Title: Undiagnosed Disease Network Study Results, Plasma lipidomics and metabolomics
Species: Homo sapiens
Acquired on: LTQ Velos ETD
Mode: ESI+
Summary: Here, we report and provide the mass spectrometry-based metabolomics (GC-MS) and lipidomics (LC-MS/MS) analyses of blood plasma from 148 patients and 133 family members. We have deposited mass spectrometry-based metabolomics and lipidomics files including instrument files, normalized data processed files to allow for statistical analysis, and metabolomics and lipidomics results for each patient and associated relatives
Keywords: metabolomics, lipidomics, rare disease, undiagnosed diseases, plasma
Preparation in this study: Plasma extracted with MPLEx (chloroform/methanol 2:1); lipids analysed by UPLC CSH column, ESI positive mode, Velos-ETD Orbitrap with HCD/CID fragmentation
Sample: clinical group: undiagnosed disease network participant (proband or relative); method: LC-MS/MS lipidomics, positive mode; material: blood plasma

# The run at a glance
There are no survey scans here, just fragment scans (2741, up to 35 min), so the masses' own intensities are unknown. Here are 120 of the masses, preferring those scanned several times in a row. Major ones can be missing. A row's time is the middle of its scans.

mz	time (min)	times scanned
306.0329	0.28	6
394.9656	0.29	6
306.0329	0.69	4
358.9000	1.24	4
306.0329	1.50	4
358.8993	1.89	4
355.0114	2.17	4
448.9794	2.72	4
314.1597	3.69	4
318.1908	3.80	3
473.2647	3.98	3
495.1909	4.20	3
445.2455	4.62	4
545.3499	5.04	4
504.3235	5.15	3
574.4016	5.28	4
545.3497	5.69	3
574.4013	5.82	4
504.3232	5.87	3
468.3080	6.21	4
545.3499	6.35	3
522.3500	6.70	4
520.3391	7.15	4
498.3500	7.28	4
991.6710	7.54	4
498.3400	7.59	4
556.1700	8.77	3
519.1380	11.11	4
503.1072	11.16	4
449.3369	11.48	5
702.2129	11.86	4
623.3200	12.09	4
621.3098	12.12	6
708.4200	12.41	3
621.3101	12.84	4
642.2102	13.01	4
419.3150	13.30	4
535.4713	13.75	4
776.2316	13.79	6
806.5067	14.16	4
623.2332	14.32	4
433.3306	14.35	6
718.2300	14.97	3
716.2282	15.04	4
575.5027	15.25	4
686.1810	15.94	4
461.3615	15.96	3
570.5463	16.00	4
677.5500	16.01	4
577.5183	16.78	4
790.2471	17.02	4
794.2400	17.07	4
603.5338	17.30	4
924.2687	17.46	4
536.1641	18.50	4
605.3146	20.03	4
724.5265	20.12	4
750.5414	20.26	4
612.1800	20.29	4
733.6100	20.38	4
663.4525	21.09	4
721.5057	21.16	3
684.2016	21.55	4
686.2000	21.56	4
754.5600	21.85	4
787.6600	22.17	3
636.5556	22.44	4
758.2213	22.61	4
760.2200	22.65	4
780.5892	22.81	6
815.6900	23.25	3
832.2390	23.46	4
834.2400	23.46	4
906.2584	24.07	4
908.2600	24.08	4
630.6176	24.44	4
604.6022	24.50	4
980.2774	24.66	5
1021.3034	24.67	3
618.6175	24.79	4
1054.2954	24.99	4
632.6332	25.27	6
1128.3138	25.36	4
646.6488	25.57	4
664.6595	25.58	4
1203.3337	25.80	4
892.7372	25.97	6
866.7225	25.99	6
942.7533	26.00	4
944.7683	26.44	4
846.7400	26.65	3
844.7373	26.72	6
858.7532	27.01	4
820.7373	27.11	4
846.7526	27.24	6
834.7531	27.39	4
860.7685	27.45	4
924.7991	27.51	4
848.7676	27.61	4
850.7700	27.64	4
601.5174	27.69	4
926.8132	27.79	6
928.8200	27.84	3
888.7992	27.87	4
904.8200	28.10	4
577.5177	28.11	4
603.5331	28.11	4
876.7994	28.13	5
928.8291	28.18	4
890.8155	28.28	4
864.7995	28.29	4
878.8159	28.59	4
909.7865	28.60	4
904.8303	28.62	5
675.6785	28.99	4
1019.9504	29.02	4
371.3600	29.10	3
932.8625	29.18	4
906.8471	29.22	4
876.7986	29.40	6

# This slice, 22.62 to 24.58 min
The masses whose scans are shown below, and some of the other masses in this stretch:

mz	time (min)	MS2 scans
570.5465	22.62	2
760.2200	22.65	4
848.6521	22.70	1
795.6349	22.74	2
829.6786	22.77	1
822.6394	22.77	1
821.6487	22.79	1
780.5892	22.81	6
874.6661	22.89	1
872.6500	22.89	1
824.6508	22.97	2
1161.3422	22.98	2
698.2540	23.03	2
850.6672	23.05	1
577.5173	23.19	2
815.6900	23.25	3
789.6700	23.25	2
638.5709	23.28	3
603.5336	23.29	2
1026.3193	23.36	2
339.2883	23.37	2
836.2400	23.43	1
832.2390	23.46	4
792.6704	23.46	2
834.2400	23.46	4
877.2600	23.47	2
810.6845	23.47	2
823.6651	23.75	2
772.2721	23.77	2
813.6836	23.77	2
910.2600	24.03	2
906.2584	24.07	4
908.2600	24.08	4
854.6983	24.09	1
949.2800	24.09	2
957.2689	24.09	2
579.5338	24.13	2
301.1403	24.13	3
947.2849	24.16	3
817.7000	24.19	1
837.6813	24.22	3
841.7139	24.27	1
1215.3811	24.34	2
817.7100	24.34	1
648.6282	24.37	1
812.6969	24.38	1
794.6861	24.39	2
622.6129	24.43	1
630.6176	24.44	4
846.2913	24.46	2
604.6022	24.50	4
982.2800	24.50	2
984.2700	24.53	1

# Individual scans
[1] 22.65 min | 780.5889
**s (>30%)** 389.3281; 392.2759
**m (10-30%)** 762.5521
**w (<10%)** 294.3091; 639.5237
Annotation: Tentative composition C45H83NO7P+.

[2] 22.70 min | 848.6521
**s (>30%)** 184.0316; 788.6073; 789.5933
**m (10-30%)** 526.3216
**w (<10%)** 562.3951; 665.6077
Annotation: C50H91NO7P+; most likely C50H90NO7P as [M+H]+. No structure assigned. This scan alone may not settle the call.
Peak formulas, by exact mass: 788.6073 C48H85O6P+•

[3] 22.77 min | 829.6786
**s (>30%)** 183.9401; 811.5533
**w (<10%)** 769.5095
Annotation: Tentative composition C47H94N2O7P+. This scan alone may not settle the call. Some main peaks are unassigned, so the spectrum may be mixed.

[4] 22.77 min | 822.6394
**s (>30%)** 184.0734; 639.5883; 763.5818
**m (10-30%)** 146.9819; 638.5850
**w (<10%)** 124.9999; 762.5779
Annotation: A weak lead: PC O-40:5, C48H88NO7P, [M+H]+.
Peak formulas, by exact mass: 762.5779 C45H81NO6P+; 639.5883 C47H75+; 638.5850 C43H76NO2+; 184.0734 C5H15NO4P+

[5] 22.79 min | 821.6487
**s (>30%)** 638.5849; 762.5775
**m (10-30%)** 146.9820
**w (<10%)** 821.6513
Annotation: C46H91N2NaO6P+; most likely C46H91N2O6P as [M+Na]+. No structure assigned. Class: Sphingolipids.
Peak formulas, by exact mass: 821.6513 C46H91N2NaO6P+ (precursor); 762.5775 C43H82NNaO6P+; 146.9820 C2H5NaO4P+

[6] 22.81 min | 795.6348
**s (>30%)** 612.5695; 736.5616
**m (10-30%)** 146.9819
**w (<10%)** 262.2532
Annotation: C44H89N2NaO6P+; most likely C44H89N2O6P as [M+Na]+. No structure assigned. Class: Sphingolipids.
Peak formulas, by exact mass: 736.5616 C41H80NNaO6P+; 262.2532 C18H32N+; 146.9819 C2H5NaO4P+

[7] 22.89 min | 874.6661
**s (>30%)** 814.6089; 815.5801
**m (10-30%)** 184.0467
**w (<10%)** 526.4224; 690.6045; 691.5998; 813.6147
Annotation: Tentative composition C52H93NO7P+. This scan alone may not settle the call.
Peak formulas, by exact mass: 814.6089 C49H85NO6P+; 813.6147 C50H86O6P+; 526.4224 C27H61NO6P+

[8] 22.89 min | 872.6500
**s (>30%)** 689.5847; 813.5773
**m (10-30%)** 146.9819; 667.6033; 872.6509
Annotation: C50H92NNaO7P+; most likely C50H92NO7P as [M+Na]+. No structure assigned. Class: Glycerophospholipids.
Peak formulas, by exact mass: 872.6509 C50H92NNaO7P+ (precursor); 813.5773 C47H83NaO7P+; 667.6033 C45H79O3+; 146.9819 C2H5NaO4P+

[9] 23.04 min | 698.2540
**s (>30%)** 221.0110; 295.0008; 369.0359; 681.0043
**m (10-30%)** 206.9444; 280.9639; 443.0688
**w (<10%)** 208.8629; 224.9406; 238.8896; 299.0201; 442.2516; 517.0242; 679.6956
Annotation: Reads as siloxane background ion. This scan alone may not settle the call.

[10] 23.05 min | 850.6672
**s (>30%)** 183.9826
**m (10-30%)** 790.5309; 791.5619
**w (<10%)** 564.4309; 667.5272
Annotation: Ion formula C50H93NO7P+; adduct and structure open. This scan alone may not settle the call. Some main peaks are unassigned, so the spectrum may be mixed.

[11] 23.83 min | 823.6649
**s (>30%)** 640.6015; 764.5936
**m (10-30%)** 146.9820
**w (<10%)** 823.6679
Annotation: C46H93N2NaO6P+; most likely C46H93N2O6P as [M+Na]+. No structure assigned. Class: Sphingolipids.
Peak formulas, by exact mass: 823.6679 C46H93N2NaO6P+ (precursor); 764.5936 C43H84NNaO6P+; 146.9820 C2H5NaO4P+

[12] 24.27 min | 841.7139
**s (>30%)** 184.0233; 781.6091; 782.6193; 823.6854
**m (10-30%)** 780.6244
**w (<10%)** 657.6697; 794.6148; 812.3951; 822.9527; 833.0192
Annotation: Ion formula C49H98N2O6P+; adduct and structure open. This scan alone may not settle the call.

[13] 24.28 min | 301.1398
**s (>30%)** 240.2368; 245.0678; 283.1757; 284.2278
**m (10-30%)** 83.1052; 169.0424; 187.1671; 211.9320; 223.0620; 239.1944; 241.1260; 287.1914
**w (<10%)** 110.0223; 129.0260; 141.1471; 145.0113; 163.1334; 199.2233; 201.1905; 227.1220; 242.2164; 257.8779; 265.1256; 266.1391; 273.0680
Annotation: Tentative composition C16H22NaO4+. Another ion of the same compound would help confirm this. Some main peaks are unassigned, so the spectrum may be mixed.

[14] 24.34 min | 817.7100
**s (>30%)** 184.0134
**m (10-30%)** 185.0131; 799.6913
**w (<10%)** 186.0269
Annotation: Tentative composition C47H98N2O6P+. This scan alone may not settle the call.

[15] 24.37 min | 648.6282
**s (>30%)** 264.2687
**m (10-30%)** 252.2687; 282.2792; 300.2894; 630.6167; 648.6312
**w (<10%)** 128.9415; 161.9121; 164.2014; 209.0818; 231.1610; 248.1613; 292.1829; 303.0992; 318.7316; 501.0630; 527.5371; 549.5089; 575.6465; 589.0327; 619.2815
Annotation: Cer 18:1;O2/24:1, C42H81NO3, [M+H]+; ceramide by its class-specific fragments. Double-bond positions are not determined.
Peak formulas, by exact mass: 648.6312 C42H82NO3+ (precursor); 630.6167 C42H80NO2+; 300.2894 C18H38NO2+; 282.2792 C18H36NO+; 264.2687 C18H34N+; 252.2687 C17H34N+

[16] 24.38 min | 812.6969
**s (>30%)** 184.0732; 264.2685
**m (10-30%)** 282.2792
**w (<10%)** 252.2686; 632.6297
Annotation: Fragments are those of a hexosylceramide. Mass fits HexCer 18:1;O2/24:0, C48H93NO8, as [M+H]+. Double-bond positions are not determined.
Peak formulas, by exact mass: 282.2792 C18H36NO+; 264.2685 C18H34N+; 252.2686 C17H34N+

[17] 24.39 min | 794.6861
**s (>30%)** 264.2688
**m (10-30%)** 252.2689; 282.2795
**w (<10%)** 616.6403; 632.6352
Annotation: C48H92NO7+; most likely C48H93NO8 as [M+H-H2O]+. No structure assigned. Class: Sphingolipids.
Peak formulas, by exact mass: 616.6403 C42H82NO+; 282.2795 C18H36NO+; 264.2688 C18H34N+; 252.2689 C17H34N+

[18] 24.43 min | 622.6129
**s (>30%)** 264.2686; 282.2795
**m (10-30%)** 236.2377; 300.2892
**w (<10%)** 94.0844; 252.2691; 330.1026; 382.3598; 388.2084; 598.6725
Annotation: ceramide; Cer 18:1;O2/22:0; C40H79NO3; [M+H]+.
Peak formulas, by exact mass: 300.2892 C18H38NO2+; 282.2795 C18H36NO+; 264.2686 C18H34N+; 252.2691 C17H34N+; 236.2377 C16H30N+

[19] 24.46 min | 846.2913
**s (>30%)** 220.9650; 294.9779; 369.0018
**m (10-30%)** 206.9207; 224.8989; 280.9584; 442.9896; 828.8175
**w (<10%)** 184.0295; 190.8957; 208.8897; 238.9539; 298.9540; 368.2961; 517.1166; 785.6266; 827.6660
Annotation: Reads as siloxane background ion. This scan alone may not settle the call.

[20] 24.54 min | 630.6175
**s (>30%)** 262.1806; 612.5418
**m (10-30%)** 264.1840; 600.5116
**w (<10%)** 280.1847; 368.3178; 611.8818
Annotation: Appears at about the same time as scan 15, and the two masses fit one molecule, C42H81NO3, as [M+H]+ there and [M+H-H2O]+ here. So this ion is probably C42H80NO2+.

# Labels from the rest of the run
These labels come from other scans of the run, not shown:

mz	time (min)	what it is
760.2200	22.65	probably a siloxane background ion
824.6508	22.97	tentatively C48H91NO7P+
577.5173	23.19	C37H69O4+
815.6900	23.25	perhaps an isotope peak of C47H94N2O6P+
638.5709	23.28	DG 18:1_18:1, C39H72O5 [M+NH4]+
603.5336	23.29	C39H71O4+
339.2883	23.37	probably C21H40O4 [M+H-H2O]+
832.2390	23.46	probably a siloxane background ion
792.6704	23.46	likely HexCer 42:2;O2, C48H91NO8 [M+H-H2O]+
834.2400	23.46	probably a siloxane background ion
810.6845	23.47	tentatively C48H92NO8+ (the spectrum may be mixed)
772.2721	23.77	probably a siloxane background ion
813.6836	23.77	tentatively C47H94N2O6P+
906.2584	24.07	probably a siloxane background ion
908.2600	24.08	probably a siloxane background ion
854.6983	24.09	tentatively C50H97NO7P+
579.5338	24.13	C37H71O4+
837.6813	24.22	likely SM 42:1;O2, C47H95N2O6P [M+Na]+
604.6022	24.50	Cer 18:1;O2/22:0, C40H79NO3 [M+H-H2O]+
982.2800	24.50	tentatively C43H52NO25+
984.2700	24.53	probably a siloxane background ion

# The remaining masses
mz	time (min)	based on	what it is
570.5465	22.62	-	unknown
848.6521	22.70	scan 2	probably C50H90NO7P [M+H]+
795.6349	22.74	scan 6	probably C44H89N2O6P [M+Na]+
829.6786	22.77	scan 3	tentatively C47H94N2O7P+ (the spectrum may be mixed)
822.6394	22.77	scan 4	tentatively PC O-40:5, C48H88NO7P [M+H]+
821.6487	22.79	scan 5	probably C46H91N2O6P [M+Na]+
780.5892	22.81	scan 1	tentatively C45H83NO7P+
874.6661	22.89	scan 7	tentatively C52H93NO7P+
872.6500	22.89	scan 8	probably C50H92NO7P [M+Na]+
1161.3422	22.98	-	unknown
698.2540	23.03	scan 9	probably a siloxane background ion
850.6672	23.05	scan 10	probably C50H93NO7P+ (the spectrum may be mixed)
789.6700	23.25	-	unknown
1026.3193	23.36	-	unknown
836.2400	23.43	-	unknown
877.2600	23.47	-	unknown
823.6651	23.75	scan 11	probably C46H93N2O6P [M+Na]+
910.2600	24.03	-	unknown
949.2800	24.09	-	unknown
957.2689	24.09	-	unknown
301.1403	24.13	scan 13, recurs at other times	tentatively C16H22NaO4+ (the spectrum may be mixed) (perhaps background, or a peak's tail)
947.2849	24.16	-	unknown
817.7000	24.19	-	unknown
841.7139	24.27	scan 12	probably C49H98N2O6P+
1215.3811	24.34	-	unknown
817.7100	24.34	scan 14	tentatively C47H98N2O6P+
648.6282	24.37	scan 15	Cer 18:1;O2/24:1, C42H81NO3 [M+H]+
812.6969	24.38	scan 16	HexCer 18:1;O2/24:0, C48H93NO8 [M+H]+
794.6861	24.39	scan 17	probably C48H93NO8 [M+H-H2O]+
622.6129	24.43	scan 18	Cer 18:1;O2/22:0, C40H79NO3 [M+H]+
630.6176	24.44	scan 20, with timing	probably [M+H-H2O]+ of the molecule that gives 648.6282 (Cer 18:1;O2/24:1)
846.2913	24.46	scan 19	probably a siloxane background ion

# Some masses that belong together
- At 24.37 min, 2 masses probably come from one molecule, Cer 18:1;O2/24:1 (C42H81NO3): 648.6282 [M+H]+ and 630.6176 [M+H-H2O]+.